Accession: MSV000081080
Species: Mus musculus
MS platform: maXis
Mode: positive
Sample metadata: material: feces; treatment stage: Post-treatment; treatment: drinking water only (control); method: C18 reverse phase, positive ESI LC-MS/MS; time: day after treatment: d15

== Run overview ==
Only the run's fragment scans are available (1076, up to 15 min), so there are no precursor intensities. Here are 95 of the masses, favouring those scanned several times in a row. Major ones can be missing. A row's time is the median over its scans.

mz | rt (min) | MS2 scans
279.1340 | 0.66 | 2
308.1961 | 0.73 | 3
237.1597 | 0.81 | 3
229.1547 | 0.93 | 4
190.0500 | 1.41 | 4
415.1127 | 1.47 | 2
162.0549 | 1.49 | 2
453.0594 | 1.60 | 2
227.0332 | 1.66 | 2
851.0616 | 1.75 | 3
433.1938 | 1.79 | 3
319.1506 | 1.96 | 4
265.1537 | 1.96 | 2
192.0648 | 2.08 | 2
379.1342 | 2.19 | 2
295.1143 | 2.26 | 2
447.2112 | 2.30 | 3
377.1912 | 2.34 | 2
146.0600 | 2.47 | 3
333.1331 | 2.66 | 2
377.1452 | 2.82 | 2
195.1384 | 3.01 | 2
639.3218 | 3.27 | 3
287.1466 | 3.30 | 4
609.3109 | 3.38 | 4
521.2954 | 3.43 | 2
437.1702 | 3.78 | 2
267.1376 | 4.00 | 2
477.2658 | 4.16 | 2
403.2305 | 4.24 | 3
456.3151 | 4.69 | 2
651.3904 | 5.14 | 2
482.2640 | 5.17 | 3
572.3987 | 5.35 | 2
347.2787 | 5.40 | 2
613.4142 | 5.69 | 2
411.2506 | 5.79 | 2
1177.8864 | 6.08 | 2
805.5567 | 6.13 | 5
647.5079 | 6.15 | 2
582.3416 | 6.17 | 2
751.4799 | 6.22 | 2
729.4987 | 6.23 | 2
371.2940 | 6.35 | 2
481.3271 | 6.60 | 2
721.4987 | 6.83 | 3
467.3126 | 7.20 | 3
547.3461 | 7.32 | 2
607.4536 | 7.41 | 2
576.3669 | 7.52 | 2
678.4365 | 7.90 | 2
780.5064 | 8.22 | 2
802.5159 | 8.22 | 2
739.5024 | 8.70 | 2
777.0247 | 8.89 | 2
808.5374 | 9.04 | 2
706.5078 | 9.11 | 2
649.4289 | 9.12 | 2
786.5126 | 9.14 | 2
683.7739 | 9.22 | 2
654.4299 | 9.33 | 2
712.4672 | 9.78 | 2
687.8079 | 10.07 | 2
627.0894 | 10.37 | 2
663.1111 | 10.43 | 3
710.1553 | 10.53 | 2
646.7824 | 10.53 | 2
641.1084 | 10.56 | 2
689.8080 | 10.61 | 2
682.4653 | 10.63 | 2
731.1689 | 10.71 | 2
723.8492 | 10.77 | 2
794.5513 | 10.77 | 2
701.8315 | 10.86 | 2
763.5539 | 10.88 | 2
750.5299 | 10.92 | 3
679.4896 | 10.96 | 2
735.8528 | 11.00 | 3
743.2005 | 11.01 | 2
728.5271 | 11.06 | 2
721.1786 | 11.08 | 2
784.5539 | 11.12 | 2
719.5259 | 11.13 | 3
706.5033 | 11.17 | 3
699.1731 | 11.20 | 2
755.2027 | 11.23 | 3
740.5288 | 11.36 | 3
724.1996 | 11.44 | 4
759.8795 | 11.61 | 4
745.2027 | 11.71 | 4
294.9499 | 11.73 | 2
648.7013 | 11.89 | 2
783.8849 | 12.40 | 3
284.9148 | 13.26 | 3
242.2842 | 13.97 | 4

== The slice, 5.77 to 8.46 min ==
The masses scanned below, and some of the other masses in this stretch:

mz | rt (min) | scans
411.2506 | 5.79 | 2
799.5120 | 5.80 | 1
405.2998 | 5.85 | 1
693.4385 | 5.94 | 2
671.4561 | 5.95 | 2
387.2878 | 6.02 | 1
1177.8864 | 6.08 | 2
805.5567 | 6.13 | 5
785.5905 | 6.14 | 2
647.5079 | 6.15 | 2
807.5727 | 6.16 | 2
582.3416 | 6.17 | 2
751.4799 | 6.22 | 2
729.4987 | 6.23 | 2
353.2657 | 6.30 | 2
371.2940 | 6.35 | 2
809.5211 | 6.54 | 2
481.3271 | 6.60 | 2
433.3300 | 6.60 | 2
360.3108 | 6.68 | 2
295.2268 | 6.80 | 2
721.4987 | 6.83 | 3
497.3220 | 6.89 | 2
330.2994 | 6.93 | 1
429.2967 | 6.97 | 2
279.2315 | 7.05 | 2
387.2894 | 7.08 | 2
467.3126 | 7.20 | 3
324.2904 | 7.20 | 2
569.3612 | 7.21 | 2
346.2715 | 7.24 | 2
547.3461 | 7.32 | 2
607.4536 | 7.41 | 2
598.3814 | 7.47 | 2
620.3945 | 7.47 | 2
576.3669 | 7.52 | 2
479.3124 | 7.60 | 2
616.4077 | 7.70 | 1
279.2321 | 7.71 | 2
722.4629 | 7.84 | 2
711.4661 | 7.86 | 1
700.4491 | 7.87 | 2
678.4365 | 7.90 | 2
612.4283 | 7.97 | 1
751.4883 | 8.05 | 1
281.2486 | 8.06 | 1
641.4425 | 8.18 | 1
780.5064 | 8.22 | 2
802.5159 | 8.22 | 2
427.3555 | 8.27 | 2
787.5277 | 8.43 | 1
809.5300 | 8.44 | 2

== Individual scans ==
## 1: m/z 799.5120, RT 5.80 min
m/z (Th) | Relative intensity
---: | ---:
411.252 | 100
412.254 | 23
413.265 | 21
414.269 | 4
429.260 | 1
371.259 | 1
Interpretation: Composition C48H72NaO8+; not identified further. (p = 1.00). Class: Steroids and steroid derivatives.
Peaks:
- 413.265 = C24H38NaO4+

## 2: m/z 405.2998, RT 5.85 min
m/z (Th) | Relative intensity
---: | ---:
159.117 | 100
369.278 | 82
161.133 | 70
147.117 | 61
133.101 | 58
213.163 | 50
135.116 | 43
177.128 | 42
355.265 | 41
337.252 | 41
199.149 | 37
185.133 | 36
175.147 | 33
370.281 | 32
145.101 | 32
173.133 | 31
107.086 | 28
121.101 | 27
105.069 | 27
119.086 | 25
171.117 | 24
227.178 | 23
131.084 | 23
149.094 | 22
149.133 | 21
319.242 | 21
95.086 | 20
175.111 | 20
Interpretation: Composition C25H41O4+; not identified further. (p = 1.00). Class: Steroids and steroid derivatives.
Peaks:
- 369.278 = C25H37O2+
- 355.265 = C24H35O2+
- 337.252 = C24H33O+
- 319.242 = C24H31+
- 227.178 = C17H23+
- 213.163 = C16H21+
- 199.149 = C15H19+
- 185.133 = C14H17+
- 177.128 = C12H17O+
- 175.147 = C13H19+
- 175.111 = C12H15O+
- 173.133 = C13H17+
- 171.117 = C13H15+
- 161.133 = C12H17+
- 159.117 = C12H15+
- 149.133 = C11H17+
- 147.117 = C11H15+
- 145.101 = C11H13+
- 135.116 = C10H15+
- 133.101 = C10H13+
- 131.084 = C10H11+
- 121.101 = C9H13+
- 119.086 = C9H11+
- 107.086 = C8H11+
- 105.069 = C8H9+
- 95.086 = C7H11+

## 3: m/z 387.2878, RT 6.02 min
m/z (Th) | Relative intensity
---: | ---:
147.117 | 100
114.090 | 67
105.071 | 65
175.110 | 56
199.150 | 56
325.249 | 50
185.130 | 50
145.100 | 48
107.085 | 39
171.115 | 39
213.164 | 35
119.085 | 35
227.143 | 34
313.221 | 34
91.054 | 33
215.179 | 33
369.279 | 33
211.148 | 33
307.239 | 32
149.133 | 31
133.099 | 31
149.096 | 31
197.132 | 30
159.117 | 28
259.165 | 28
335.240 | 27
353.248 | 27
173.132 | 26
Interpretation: Composition C25H39O3+; not identified further.

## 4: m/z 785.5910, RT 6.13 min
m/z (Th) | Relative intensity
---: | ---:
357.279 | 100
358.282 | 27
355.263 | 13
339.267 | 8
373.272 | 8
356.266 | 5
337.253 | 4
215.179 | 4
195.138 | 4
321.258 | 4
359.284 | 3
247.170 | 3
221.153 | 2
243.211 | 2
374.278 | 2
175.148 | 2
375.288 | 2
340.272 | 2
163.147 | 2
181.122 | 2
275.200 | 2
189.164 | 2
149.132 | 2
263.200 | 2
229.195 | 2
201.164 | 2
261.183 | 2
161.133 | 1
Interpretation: Composition C48H81O8+; not identified further. (p = 1.00). Class: Steroids and steroid derivatives.
Peaks:
- 373.272 = C24H37O3+
- 357.279 = C24H37O2+
- 355.263 = C24H35O2+
- 339.267 = C24H35O+
- 337.253 = C24H33O+

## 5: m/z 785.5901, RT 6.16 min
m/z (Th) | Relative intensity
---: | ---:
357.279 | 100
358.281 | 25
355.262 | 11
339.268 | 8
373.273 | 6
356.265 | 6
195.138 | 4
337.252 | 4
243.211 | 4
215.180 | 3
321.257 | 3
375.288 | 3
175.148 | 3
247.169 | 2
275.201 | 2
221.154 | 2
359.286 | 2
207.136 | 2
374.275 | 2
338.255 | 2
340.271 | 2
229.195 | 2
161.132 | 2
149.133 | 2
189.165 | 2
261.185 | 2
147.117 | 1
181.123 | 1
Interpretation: Composition C48H81O8+; not identified further. (p = 1.00). Class: Steroids and steroid derivatives.
Peaks:
- 373.273 = C24H37O3+
- 357.279 = C24H37O2+
- 355.262 = C24H35O2+
- 339.268 = C24H35O+
- 195.138 = C12H19O2+

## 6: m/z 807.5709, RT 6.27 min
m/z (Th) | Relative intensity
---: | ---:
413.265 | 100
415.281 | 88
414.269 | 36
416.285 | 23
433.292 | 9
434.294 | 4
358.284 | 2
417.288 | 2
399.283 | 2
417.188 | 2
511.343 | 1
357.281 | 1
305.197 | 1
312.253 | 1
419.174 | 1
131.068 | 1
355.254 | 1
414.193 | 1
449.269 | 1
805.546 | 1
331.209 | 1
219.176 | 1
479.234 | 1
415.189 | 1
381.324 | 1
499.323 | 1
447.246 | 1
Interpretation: Composition C48H80NaO8+; not identified further. (p = 1.00). Class: Steroids and steroid derivatives.
Peaks:
- 415.281 = C24H40NaO4+
- 413.265 = C24H38NaO4+

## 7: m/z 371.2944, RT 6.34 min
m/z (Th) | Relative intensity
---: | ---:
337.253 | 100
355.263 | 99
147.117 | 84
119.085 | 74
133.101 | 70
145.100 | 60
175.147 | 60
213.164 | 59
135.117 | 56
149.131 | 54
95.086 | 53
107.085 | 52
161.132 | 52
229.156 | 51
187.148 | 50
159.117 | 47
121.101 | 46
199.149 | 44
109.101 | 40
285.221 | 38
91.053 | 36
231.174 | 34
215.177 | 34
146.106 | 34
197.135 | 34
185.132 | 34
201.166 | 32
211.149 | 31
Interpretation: Composition C25H39O2+; not identified further. (p = 0.97).
Peaks:
- 355.263 = C24H35O2+
- 337.253 = C24H33O+
- 285.221 = C20H29O+
- 231.174 = C16H23O+
- 213.164 = C16H21+
- 211.149 = C16H19+
- 199.149 = C15H19+
- 187.148 = C14H19+
- 185.132 = C14H17+
- 175.147 = C13H19+
- 161.132 = C12H17+
- 159.117 = C12H15+
- 147.117 = C11H15+
- 145.100 = C11H13+
- 135.117 = C10H15+
- 133.101 = C10H13+
- 121.101 = C9H13+
- 119.085 = C9H11+
- 109.101 = C8H13+
- 107.085 = C8H11+
- 95.086 = C7H11+
- 91.053 = C7H7+

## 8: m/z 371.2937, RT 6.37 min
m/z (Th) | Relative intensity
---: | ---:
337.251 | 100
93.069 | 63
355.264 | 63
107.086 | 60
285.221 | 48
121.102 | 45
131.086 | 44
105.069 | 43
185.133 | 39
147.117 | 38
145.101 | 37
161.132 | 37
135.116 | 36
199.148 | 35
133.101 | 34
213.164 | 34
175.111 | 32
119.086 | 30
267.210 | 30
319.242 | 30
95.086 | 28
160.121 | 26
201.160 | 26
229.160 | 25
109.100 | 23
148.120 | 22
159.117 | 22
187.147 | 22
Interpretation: Composition C25H39O2+; not identified further. (p = 0.98).
Peaks:
- 355.264 = C24H35O2+
- 337.251 = C24H33O+
- 319.242 = C24H31+
- 285.221 = C20H29O+
- 267.210 = C20H27+
- 229.160 = C16H21O+
- 213.164 = C16H21+
- 199.148 = C15H19+
- 187.147 = C14H19+
- 185.133 = C14H17+
- 175.111 = C12H15O+
- 161.132 = C12H17+
- 159.117 = C12H15+
- 147.117 = C11H15+
- 145.101 = C11H13+
- 133.101 = C10H13+
- 131.086 = C10H11+
- 121.102 = C9H13+
- 119.086 = C9H11+
- 109.100 = C8H13+
- 107.086 = C8H11+
- 105.069 = C8H9+
- 95.086 = C7H11+
- 93.069 = C7H9+
Structure candidates, most likely first:
- BIDD:PXR0105, COC(=O)CCC(C)C1CCC2C3CCC4CC(=O)CCC4(C)C3CCC12C as [M+H-H2O]+ (0.06)
- CC(CC(=O)OCCO)C1CCC2C3CCC4CC(O)CCC4(C)C3CCC12C as [M+H-2H2O]+ (0.04)
- not listed (0.90)

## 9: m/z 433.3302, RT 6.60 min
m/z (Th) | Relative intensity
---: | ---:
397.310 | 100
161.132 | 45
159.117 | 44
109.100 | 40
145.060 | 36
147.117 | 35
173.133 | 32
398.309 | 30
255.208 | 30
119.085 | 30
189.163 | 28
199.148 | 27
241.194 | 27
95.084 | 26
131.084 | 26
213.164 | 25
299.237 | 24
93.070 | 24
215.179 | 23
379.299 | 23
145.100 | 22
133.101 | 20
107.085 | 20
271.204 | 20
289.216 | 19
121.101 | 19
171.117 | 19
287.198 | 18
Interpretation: Composition C27H45O4+; not identified further. (p = 1.00). Class: Steroids and steroid derivatives.
Peaks:
- 397.310 = C27H41O2+
- 379.299 = C27H39O+
- 299.237 = C21H31O+
- 289.216 = C19H29O2+
- 271.204 = C19H27O+
- 241.194 = C18H25+
- 215.179 = C16H23+
- 213.164 = C16H21+
- 199.148 = C15H19+
- 189.163 = C14H21+
- 173.133 = C13H17+
- 171.117 = C13H15+
- 161.132 = C12H17+
- 159.117 = C12H15+
- 147.117 = C11H15+
- 145.100 = C11H13+
- 133.101 = C10H13+
- 121.101 = C9H13+
- 119.085 = C9H11+
- 107.085 = C8H11+
- 93.070 = C7H9+

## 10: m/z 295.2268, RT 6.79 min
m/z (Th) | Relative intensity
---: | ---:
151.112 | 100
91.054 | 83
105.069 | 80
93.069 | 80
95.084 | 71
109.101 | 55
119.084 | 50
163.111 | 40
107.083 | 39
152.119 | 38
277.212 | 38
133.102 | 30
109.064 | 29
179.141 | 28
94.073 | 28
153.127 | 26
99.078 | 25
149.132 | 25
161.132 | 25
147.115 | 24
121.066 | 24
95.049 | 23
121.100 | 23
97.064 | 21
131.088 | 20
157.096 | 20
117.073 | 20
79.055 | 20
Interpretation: Composition C18H31O3+; not identified further. (p = 1.00).
Peaks:
- 163.111 = C11H15O+
- 161.132 = C12H17+
- 153.127 = C10H17O+
- 151.112 = C10H15O+
- 149.132 = C11H17+
- 133.102 = C10H13+
- 121.100 = C9H13+
- 109.101 = C8H13+
- 105.069 = C8H9+
- 95.084 = C7H11+
- 95.049 = C6H7O+
- 93.069 = C7H9+
- 91.054 = C7H7+

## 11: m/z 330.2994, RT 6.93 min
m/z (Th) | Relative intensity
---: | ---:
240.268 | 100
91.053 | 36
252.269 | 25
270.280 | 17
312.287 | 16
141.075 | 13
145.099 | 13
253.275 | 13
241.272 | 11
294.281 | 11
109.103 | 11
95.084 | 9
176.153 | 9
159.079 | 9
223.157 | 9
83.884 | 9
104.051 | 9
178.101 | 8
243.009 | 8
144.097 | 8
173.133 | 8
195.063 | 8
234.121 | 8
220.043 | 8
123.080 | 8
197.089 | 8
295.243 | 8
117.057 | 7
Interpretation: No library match. Formula: undetermined. Neutral losses: C2H4O2 to 270.280.

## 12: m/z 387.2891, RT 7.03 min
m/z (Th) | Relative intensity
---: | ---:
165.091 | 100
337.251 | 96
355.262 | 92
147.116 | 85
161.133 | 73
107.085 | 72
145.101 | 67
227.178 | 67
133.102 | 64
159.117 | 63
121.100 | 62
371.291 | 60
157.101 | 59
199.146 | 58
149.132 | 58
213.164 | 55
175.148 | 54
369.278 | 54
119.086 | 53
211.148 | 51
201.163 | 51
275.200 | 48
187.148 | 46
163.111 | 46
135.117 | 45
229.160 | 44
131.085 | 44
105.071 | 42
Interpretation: Composition C25H39O3+; not identified further. (p = 1.00). Class: Steroids and steroid derivatives.
Peaks:
- 369.278 = C25H37O2+
- 355.262 = C24H35O2+
- 337.251 = C24H33O+
- 275.200 = C18H27O2+
- 229.160 = C16H21O+
- 227.178 = C17H23+
- 213.164 = C16H21+
- 211.148 = C16H19+
- 201.163 = C15H21+
- 187.148 = C14H19+
- 175.148 = C13H19+
- 165.091 = C10H13O2+
- 163.111 = C11H15O+
- 161.133 = C12H17+
- 159.117 = C12H15+
- 157.101 = C12H13+
- 149.132 = C11H17+
- 147.116 = C11H15+
- 145.101 = C11H13+
- 135.117 = C10H15+
- 133.102 = C10H13+
- 131.085 = C10H11+
- 121.100 = C9H13+
- 119.086 = C9H11+
- 107.085 = C8H11+
- 105.071 = C8H9+

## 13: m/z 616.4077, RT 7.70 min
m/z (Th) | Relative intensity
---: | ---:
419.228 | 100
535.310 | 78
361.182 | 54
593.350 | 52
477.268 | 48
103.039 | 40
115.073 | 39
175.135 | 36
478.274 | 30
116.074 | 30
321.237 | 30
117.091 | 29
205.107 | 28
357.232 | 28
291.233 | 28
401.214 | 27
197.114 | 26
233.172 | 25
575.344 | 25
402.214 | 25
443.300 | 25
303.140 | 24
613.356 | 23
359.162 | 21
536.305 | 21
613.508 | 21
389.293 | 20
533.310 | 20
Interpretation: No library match. Formula: undetermined. Small ions: 103.039 C4H7O3+.

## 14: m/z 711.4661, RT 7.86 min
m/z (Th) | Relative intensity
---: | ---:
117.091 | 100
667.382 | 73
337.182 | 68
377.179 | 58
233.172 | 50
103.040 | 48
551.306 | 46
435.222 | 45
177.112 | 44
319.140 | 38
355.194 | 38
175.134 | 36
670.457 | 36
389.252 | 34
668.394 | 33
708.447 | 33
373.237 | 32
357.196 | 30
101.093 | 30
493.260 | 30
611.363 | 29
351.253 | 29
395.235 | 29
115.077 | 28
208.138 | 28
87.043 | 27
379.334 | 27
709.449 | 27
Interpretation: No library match. Formula: undetermined. Small ions: 103.040 C4H7O3+, 87.043 C4H7O2+.

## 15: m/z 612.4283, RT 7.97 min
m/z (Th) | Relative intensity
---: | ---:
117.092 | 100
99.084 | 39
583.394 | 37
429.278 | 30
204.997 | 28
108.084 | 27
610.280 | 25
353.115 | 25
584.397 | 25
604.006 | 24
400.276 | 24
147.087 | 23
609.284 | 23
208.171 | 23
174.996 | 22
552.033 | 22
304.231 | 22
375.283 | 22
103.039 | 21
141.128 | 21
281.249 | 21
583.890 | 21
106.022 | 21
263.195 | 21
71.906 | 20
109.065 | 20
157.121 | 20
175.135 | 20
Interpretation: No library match. Formula: undetermined. Neutral losses: C2H4 to 584.397. Small ions: 141.128 C9H17O+, 103.039 C4H7O3+.

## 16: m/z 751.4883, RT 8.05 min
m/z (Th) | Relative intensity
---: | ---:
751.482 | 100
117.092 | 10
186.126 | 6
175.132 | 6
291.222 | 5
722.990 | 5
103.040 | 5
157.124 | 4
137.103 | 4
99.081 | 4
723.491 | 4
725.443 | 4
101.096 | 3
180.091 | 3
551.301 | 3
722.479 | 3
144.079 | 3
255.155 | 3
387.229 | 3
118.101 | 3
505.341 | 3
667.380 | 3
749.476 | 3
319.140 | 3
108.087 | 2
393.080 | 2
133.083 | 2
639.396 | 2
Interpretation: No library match. Formula: undetermined. Neutral losses: CO to 723.491. Small ions: 99.081 C6H11O+.

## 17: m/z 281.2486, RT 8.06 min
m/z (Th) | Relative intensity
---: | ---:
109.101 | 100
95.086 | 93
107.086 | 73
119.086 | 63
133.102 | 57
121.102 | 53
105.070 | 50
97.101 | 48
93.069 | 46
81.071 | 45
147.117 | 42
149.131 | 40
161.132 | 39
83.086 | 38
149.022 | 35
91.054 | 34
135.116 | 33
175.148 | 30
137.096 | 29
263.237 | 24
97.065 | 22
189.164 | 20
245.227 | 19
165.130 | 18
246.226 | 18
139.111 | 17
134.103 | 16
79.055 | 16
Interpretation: Composition C18H33O2+; not identified further. (p = 1.00). Class: Fatty Acyls.
Peaks:
- 263.237 = C18H31O+
- 245.227 = C18H29+
- 149.131 = C11H17+
- 147.117 = C11H15+
- 139.111 = C9H15O+
- 137.096 = C9H13O+
- 135.116 = C10H15+
- 133.102 = C10H13+
- 121.102 = C9H13+
- 119.086 = C9H11+
- 109.101 = C8H13+
- 107.086 = C8H11+
- 105.070 = C8H9+
- 97.101 = C7H13+
- 97.065 = C6H9O+
- 95.086 = C7H11+
- 93.069 = C7H9+
- 91.054 = C7H7+
- 83.086 = C6H11+
- 81.071 = C6H9+

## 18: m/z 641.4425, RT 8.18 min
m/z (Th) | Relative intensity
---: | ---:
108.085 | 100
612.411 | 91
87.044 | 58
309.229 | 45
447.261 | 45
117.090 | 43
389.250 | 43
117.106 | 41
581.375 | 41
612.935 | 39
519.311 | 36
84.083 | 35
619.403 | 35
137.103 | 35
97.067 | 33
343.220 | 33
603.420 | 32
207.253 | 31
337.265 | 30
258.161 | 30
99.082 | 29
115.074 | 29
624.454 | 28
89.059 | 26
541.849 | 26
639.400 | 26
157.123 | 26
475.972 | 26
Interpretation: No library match. Formula: undetermined. Small ions: 157.123 C9H17O2+, 89.059 C4H9O2+, 87.044 C4H7O2+.

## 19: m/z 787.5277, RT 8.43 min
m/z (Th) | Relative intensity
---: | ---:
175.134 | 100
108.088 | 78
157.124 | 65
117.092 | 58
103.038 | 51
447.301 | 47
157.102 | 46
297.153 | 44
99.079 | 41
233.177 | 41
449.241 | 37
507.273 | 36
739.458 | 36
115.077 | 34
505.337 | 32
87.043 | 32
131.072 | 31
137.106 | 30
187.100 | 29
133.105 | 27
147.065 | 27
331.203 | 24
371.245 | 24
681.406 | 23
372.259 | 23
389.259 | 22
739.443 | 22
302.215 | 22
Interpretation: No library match. Formula: undetermined. Small ions: 117.092 C6H13O2+, 103.038 C4H7O3+.

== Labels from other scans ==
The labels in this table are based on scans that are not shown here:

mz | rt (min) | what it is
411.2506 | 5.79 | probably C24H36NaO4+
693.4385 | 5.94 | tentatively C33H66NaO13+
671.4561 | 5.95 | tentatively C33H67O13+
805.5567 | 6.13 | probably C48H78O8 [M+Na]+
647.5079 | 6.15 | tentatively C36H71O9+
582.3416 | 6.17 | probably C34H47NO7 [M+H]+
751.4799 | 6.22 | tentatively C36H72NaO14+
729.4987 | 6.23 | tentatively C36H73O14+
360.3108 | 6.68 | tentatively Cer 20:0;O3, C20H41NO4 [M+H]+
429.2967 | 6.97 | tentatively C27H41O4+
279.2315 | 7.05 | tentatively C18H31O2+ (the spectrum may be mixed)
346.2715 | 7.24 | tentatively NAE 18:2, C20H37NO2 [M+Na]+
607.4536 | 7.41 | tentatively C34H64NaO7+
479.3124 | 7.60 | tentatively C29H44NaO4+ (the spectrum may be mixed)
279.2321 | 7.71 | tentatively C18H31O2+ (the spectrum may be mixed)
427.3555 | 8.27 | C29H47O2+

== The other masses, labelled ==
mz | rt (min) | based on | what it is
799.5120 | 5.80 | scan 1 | C48H72NaO8+
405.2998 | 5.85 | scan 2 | C25H41O4+
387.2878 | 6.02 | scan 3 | probably C25H39O3+
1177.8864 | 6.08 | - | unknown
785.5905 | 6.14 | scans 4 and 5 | C48H81O8+
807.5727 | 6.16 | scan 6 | C48H80NaO8+
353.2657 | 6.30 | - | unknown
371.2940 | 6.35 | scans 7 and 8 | C25H39O2+
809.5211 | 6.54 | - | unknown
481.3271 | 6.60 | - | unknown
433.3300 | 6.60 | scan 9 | C27H45O4+
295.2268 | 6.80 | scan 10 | C18H31O3+
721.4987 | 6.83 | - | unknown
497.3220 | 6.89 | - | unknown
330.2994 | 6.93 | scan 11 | unknown
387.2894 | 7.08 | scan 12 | C25H39O3+
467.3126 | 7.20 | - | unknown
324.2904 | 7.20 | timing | probably [M+H]+ of the molecule that gives 346.2715 (tentatively NAE 18:2)
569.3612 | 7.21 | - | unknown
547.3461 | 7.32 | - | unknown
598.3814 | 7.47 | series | probably an ethoxylated polymer, in a series with steps of C2H4O
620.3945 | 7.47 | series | probably an ethoxylated polymer, in a series with steps of C2H4O
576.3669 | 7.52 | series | probably an ethoxylated polymer, in a series with steps of C2H4O
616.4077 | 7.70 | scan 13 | unknown
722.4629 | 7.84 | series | probably an ethoxylated polymer, in a series with steps of C2H4O
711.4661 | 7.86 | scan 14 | unknown
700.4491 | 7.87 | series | probably an ethoxylated polymer, in a series with steps of C2H4O
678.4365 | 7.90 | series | probably an ethoxylated polymer, in a series with steps of C2H4O
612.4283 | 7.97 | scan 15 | unknown
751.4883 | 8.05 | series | probably an ethoxylated polymer, in a series with steps of C2H4O
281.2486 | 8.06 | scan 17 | C18H33O2+
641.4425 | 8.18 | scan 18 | unknown
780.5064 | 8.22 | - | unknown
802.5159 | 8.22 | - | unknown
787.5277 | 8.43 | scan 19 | unknown
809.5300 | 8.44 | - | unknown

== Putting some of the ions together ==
- At 7.24 min, 2 masses probably come from one molecule, tentatively NAE 18:2 (C20H37NO2): 346.2715 [M+Na]+ and 324.2904 [M+H]+.